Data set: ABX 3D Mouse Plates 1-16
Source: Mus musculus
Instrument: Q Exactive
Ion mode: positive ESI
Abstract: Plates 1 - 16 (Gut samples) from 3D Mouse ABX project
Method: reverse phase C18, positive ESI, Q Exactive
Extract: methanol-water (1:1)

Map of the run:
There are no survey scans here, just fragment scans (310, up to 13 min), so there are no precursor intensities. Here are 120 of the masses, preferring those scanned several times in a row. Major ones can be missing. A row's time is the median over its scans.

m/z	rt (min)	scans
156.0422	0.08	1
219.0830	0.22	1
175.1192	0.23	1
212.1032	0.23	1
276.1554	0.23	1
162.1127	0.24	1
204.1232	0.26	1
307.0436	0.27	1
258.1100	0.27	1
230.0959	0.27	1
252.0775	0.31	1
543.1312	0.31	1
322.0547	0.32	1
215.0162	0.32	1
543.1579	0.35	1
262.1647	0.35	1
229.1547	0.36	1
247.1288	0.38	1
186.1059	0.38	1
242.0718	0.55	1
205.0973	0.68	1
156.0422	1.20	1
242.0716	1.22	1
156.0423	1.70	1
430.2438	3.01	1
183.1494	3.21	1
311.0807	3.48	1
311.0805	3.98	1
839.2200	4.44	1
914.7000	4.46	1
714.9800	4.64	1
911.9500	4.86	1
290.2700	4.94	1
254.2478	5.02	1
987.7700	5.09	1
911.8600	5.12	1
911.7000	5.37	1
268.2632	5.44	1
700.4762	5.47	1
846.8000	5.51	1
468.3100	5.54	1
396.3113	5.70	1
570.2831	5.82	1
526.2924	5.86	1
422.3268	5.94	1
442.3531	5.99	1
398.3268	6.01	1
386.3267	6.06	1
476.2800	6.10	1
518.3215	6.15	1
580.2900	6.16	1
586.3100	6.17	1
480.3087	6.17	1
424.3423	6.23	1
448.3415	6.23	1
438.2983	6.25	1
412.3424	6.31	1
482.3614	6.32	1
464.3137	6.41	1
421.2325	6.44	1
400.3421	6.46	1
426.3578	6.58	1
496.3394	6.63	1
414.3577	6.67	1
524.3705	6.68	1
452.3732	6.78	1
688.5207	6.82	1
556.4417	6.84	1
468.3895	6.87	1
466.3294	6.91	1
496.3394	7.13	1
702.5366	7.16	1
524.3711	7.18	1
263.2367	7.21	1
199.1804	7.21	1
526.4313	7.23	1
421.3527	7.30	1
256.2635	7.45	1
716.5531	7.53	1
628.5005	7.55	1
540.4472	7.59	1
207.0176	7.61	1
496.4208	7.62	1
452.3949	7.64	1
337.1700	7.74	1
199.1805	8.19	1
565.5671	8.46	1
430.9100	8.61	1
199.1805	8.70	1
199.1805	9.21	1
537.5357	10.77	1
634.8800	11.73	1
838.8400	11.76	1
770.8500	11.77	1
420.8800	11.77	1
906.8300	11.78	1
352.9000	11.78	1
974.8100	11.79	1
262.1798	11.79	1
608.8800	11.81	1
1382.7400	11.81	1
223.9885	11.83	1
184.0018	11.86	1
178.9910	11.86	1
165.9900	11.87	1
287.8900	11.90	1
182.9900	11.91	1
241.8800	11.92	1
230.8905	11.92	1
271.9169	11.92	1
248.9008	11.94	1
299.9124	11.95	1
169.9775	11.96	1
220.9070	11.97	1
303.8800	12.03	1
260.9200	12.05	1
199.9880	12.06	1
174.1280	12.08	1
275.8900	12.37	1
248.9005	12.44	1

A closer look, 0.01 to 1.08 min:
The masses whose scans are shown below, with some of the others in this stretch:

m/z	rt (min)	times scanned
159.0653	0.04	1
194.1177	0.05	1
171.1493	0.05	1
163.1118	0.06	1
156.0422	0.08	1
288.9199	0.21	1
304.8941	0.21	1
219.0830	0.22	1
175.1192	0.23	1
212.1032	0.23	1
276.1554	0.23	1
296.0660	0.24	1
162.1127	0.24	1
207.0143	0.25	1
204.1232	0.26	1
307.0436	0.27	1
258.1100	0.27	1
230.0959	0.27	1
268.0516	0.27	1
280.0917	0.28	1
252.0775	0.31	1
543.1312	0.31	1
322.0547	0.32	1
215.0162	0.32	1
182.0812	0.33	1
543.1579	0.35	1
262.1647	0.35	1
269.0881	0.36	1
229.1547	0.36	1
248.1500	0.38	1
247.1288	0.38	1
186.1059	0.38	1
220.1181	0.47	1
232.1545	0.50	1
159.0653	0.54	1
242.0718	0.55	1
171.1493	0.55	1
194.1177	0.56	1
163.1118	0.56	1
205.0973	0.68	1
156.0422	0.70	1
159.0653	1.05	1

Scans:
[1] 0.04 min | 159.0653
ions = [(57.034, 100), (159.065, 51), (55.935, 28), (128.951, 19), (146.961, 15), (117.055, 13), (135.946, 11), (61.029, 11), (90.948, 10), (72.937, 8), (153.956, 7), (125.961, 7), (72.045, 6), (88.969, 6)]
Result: Tentative composition C7H11O4+. May be an in-source fragment. Estimated probability 0.74.
Peaks: 57.034 C3H5O+ (loss of C4H6O3) | 61.029 C2H5O2+ (loss of C5H6O2) | 117.055 C5H9O3+ (loss of C2H2O) | 159.065 precursor

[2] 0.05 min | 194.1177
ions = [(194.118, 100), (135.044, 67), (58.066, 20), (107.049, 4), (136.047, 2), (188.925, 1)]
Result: Tentatively (4-carboxyphenyl)methyl-trimethylazanium, C[N+](C)(C)Cc1ccc(C(=O)O)cc1 (C11H16NO2, [M]+). Estimated probability 0.58.
Peaks: 58.066 C3H8N+ (loss of C8H8O2) | 107.049 C7H7O+ (loss of C4H9NO) | 135.044 C8H7O2+ (loss of C3H9N) | 194.118 precursor
Structure candidates for C11H16NO2 [M]+, most likely first: (4-carboxyphenyl)methyl-trimethylazanium, C[N+](C)(C)Cc1ccc(C(=O)O)cc1, p=58% | (3-carboxyphenyl)methyl-trimethylazanium, C[N+](C)(C)Cc1cccc(C(=O)O)c1, p=6% | not listed, p=36%

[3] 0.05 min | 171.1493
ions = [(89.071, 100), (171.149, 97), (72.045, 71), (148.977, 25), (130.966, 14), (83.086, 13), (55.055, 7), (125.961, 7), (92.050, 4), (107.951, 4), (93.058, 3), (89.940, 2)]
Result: Tentatively 3-Cyclohexyl-1,1-dimethylurea, CN(C)C(=O)NC1CCCCC1 (C9H18N2O, [M+H]+). Estimated probability 0.57.
Peaks: 55.055 C4H7+ (loss of C5H12N2O) | 72.045 C3H6NO+ (loss of C6H13N) | 83.086 C6H11+ (loss of C3H8N2O) | 89.071 C3H9N2O+ (loss of C6H10) | 92.050 C6H6N+ | 171.149 precursor
Structure candidates for C9H18N2O [M+H]+, most likely first: 3-Cyclohexyl-1,1-dimethylurea, CN(C)C(=O)NC1CCCCC1, p=57% | not listed, p=43%

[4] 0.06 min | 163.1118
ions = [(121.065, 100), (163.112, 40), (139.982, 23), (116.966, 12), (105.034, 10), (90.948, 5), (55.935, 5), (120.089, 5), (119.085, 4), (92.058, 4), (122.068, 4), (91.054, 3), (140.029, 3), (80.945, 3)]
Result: C11H15O+; most likely C11H14O as [M+H]+. No structure assigned. Estimated probability 0.88.
Peaks: 105.034 C7H5O+ (loss of C4H10) | 119.085 C9H11+ (loss of C2H4O) | 121.065 C8H9O+ (loss of C3H6) | 163.112 precursor
Structure candidates for C11H14O [M+H]+, most likely first: 4'-Isopropylacetophenone, CC(=O)c1ccc(C(C)C)cc1, p=44% | not listed, p=56%

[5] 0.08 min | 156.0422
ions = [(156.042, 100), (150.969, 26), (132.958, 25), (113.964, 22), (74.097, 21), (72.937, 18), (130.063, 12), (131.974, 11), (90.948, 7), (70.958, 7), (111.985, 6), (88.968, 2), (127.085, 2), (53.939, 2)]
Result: Likely inorganic or metal-containing ion. This scan alone may not settle the call. Estimated probability 0.78.

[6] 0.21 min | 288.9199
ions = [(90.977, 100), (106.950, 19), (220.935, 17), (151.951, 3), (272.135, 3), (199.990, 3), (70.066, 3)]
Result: Likely inorganic or metal-containing ion. Estimated probability 0.80.

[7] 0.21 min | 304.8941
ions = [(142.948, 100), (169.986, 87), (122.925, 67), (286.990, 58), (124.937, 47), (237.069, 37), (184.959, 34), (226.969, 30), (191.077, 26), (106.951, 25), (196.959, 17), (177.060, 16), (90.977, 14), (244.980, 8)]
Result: Likely inorganic or metal-containing ion. Estimated probability 0.80.

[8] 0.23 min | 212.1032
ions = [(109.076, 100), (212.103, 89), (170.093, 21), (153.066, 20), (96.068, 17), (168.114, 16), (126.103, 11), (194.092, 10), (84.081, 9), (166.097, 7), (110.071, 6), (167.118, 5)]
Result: [M+H]+ of C9H13N3O3, probably N-Acetyl-3-methylhistidine, CC(=O)NC(Cc1cncn1C)C(=O)O. Estimated probability 0.71. Class: Carboxylic acids and derivatives.
Peaks: 84.081 C5H10N+ (loss of C4H4N2O3) | 109.076 C6H9N2+ (loss of C3H5NO3) | 110.071 C5H8N3+ histidine immonium | 126.103 C6H12N3+ (loss of C3H2O3) | 153.066 C7H9N2O2+ (piece *C(Cc1cncn1C)C(=O)O) | 166.097 C8H12N3O+ (loss of CH2O2) | 168.114 C8H14N3O+ (loss of CO2) | 170.093 C7H12N3O2+ (loss of C2H2O) | 194.092 C9H12N3O2+ (loss of H2O) | 212.103 precursor
Structure candidates for C9H13N3O3 [M+H]+, most likely first: N-Acetyl-3-methylhistidine, CC(=O)NC(Cc1cncn1C)C(=O)O, p=71% | N-Acetyl-1-methyl-histidine, CC(=O)NC(Cc1cn(C)cn1)C(=O)O, p=7% | not listed, p=22%

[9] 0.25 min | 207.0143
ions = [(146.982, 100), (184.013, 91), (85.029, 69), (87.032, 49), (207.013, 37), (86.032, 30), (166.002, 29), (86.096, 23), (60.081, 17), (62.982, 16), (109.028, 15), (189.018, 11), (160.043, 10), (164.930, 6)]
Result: Tentative composition C5H9KN2NaO3+. Another ion of the same compound would help confirm this.

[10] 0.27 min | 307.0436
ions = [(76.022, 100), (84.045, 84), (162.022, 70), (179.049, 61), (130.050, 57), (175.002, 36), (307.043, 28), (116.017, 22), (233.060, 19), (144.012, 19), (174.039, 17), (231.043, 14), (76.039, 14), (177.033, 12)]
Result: Losses from the precursor: C5H8O4 to 175.002. Low-mass fragments fit 130.050 C5H8NO3+, 84.045 C4H6NO+, 76.039 C2H6NO2+. Possible markers: 84.045 (glutamate or glutamine fragment).

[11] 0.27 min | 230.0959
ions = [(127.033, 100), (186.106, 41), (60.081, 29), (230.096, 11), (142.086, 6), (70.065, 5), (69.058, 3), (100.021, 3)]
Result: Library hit: Ergothioneine; C9H15N3O2S; [M+H]+; C[N+](C)(C)C(Cc1c[nH]c(=S)[nH]1)C(=O)[O-].
Peaks: 60.081 C3H10N+ protonated trimethylamine | 100.021 C4H6NS+ (loss of C5H10N2O2) | 127.033 C5H7N2S+ (loss of C4H9NO2) | 186.106 C8H16N3S+ (loss of CO2) | 230.096 precursor

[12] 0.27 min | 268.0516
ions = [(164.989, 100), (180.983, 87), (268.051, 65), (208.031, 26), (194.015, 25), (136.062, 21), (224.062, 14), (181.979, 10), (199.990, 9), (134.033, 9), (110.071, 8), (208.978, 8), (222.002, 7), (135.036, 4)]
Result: Comes out with scan 11, and together they fit one molecule, C9H15N3O2S, as [M+H]+ there and [M+K]+ here. [M+K]+ of C9H15N3O2S, probably Ergothioneine, C[N+](C)(C)C(Cc1cnc([S-])[nH]1)C(=O)O. Another ion of the same compound would help confirm this. Estimated probability 0.72.
Peaks: 110.071 C5H8N3+ histidine immonium | 164.989 C5H6KN2S+ (loss of C4H9NO2) | 180.983 C5H6KN2OS+ (loss of C4H9NO) | 181.979 C4H5KN3OS+ (loss of C5H10O) | 194.015 C6H9KN3S+ (loss of C3H6O2) | 199.990 C4H7KN3O2S+ (loss of C5H8) | 208.031 C7H11KN3S+ (loss of C2H4O2) | 208.978 C6H6KN2O2S+ (piece *C(Cc1cnc([S-])[nH]1)C(=O)O) | 224.062 C8H15KN3S+ (loss of CO2) | 268.051 precursor

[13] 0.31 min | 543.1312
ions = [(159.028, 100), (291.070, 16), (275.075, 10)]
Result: C21H28NaO15+; most likely C21H28O15 as [M+Na]+. No structure assigned. This scan alone may not settle the call. Estimated probability 0.84.
Peaks: 159.028 C6H7O5+ | 275.075 C9H16NaO8+

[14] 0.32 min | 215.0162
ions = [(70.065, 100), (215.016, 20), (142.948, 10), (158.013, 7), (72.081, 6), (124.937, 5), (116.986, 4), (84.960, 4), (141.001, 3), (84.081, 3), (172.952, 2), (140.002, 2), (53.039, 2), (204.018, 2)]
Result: Unknown.

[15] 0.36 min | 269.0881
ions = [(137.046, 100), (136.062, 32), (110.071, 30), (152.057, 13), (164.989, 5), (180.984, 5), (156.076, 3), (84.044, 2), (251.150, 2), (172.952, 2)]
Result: [M+H]+ of C10H12N4O5, probably Inosine, O=c1nc[nH]c2c1ncn2C1OC(CO)C(O)C1O. Estimated probability 0.87.
Peaks: 110.071 C5H8N3+ (loss of C5H5NO5) | 137.046 C5H5N4O+ (piece *n1cnc2c(=O)nc[nH]c21)
Structure candidates for C10H12N4O5 [M+H]+, most likely first: Inosine, O=c1nc[nH]c2c1ncn2C1OC(CO)C(O)C1O, p=87% | not listed, p=13%

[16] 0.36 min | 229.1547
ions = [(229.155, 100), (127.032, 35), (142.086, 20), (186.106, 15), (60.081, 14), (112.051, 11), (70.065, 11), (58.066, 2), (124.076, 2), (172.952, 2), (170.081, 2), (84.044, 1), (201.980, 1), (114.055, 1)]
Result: Composition C11H21N2O3+; not identified further. This scan alone may not settle the call.

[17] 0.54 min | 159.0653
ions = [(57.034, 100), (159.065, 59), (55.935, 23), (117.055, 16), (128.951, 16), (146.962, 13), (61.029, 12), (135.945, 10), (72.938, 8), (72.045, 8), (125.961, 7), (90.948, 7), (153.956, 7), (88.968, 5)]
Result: Tentative composition C7H11O4+. Estimated probability 0.74.
Peaks: 57.034 C3H5O+ (loss of C4H6O3) | 61.029 C2H5O2+ (loss of C5H6O2) | 117.055 C5H9O3+ (loss of C2H2O) | 159.065 precursor
Structure candidates, most likely first: Glyceryl diacetate, CC(=O)OCC(CO)OC(C)=O as [M+H-H2O]+, p=28% | (3-acetyloxy-2-hydroxypropyl) acetate, CC(=O)OCC(O)COC(C)=O as [M+H-H2O]+, p=6% | 2-acetyloxyprop-1-enyl acetate, CC(=O)OC=C(C)OC(C)=O as [M+H]+, p=3% | not listed, p=63%

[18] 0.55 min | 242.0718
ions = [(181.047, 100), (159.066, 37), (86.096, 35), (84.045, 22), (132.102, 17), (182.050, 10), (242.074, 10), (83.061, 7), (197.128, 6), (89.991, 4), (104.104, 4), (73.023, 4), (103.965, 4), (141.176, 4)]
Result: Low-mass fragments fit 83.061 C4H7N2+.

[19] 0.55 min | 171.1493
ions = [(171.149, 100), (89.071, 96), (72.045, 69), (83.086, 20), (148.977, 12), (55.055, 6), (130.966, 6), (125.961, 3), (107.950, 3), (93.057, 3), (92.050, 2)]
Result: C9H19N2O+; most likely C9H18N2O as [M+H]+. No structure assigned. Estimated probability 0.90.
Peaks: 55.055 C4H7+ (loss of C5H12N2O) | 72.045 C3H6NO+ (loss of C6H13N) | 83.086 C6H11+ (loss of C3H8N2O) | 89.071 C3H9N2O+ (loss of C6H10) | 171.149 precursor
Structure candidates for C9H18N2O [M+H]+, most likely first: 3-Cyclohexyl-1,1-dimethylurea, CN(C)C(=O)NC1CCCCC1, p=28% | not listed, p=72%

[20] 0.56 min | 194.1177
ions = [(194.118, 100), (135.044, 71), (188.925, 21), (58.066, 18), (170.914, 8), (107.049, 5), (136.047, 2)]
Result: Tentatively (4-carboxyphenyl)methyl-trimethylazanium, C[N+](C)(C)Cc1ccc(C(=O)O)cc1 or a related isomer (C11H16NO2, [M]+). Estimated probability 0.52.
Peaks: 58.066 C3H8N+ (loss of C8H8O2) | 107.049 C7H7O+ (loss of C4H9NO) | 135.044 C8H7O2+ (loss of C3H9N) | 194.118 precursor
Structure candidates for C11H16NO2 [M]+, most likely first: (4-carboxyphenyl)methyl-trimethylazanium, C[N+](C)(C)Cc1ccc(C(=O)O)cc1, p=43% | (3-carboxyphenyl)methyl-trimethylazanium, C[N+](C)(C)Cc1cccc(C(=O)O)c1, p=3% | not listed, p=54%

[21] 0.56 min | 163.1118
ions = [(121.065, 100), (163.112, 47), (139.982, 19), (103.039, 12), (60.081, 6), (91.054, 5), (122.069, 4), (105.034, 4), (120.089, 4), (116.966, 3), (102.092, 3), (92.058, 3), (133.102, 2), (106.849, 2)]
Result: C11H15O+; most likely C11H14O as [M+H]+. No structure assigned. Estimated probability 0.88.
Peaks: 91.054 C7H7+ (loss of C4H8O) | 121.065 C8H9O+ (loss of C3H6) | 163.112 precursor
Structure candidates for C11H14O [M+H]+, most likely first: 4'-Isopropylacetophenone, CC(=O)c1ccc(C(C)C)cc1, p=44% | not listed, p=56%

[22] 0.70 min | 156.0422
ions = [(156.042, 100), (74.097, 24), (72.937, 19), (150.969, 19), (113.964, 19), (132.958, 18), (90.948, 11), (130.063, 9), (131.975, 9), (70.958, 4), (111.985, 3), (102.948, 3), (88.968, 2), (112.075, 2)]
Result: Likely inorganic or metal-containing ion. This scan alone may not settle the call. Estimated probability 0.78.

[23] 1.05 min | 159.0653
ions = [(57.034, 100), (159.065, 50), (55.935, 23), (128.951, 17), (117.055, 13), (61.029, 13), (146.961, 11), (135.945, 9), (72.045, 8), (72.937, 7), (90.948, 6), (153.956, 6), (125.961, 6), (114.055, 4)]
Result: Tentative composition C7H11O4+. May be an in-source fragment. Estimated probability 0.74.
Peaks: 57.034 C3H5O+ (loss of C4H6O3) | 61.029 C2H5O2+ (loss of C5H6O2) | 117.055 C5H9O3+ (loss of C2H2O) | 159.065 precursor

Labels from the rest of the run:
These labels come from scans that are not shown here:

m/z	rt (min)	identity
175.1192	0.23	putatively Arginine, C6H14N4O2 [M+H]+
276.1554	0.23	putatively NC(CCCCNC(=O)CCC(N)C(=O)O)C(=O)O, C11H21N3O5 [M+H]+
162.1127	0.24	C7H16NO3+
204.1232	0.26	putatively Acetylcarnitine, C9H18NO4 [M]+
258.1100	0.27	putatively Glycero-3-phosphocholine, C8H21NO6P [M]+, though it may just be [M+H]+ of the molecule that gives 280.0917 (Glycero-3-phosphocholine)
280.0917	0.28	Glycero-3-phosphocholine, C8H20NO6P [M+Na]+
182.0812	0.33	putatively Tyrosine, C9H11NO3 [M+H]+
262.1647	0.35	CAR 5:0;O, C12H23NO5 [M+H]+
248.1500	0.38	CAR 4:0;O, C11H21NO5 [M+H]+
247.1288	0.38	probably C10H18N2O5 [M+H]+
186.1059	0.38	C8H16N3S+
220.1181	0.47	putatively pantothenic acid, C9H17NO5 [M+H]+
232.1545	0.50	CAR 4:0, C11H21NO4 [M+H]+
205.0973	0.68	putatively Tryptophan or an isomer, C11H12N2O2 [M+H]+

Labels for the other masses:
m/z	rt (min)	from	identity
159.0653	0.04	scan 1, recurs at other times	tentatively C7H11O4+ (perhaps background, or a peak's tail)
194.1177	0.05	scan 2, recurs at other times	tentatively (4-carboxyphenyl)methyl-trimethylazanium, C11H16NO2 [M]+, usually a lab contaminant (perhaps background, or a peak's tail)
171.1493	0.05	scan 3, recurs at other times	tentatively 3-Cyclohexyl-1,1-dimethylurea, C9H18N2O [M+H]+ (perhaps background, or a peak's tail)
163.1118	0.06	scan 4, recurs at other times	probably C11H14O [M+H]+ (perhaps background, or a peak's tail)
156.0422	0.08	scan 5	probably an inorganic or metal-containing ion
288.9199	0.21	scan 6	probably an inorganic or metal-containing ion
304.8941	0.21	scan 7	probably an inorganic or metal-containing ion
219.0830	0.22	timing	probably [M+2Na-H]+ of the molecule that gives 175.1192 (putatively Arginine)
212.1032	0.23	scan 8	likely N-Acetyl-3-methylhistidine, C9H13N3O3 [M+H]+
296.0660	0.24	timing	probably [M+K]+ of the molecule that gives 280.0917 (Glycero-3-phosphocholine)
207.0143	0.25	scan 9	tentatively C5H9KN2NaO3+
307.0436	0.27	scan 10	unassigned
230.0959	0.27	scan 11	putatively Ergothioneine, C9H15N3O2S [M+H]+
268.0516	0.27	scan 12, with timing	probably [M+K]+ of the molecule that gives 230.0959 (putatively Ergothioneine)
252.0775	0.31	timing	probably [M+Na]+ of the molecule that gives 230.0959 (putatively Ergothioneine)
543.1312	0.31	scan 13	probably C21H28O15 [M+Na]+
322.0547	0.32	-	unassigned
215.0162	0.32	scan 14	unassigned
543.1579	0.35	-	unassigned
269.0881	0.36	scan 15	likely Inosine, C10H12N4O5 [M+H]+
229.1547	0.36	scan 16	probably C11H21N2O3+
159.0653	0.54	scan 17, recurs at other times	tentatively C7H11O4+ (perhaps background, or a peak's tail)
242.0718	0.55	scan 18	unassigned
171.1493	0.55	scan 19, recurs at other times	probably C9H18N2O [M+H]+ (perhaps background, or a peak's tail)
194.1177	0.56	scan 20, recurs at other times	tentatively (4-carboxyphenyl)methyl-trimethylazanium or an isomer, C11H16NO2 [M]+, usually a lab contaminant (perhaps background, or a peak's tail)
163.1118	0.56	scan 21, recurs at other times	probably C11H14O [M+H]+ (perhaps background, or a peak's tail)
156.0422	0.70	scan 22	probably an inorganic or metal-containing ion
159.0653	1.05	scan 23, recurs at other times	tentatively C7H11O4+ (perhaps background, or a peak's tail)

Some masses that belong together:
- At 0.23 min, 2 masses probably come from one molecule, putatively Arginine (C6H14N4O2): 175.1192 [M+H]+ and 219.0830 [M+2Na-H]+.
- At 0.27 min, 3 masses probably come from one molecule, putatively Ergothioneine (C9H15N3O2S): 230.0959 [M+H]+, 252.0775 [M+Na]+ and 268.0516 [M+K]+.
- At 0.28 min, 2 masses probably come from one molecule, Glycero-3-phosphocholine (C8H20NO6P): 280.0917 [M+Na]+ and 296.0660 [M+K]+.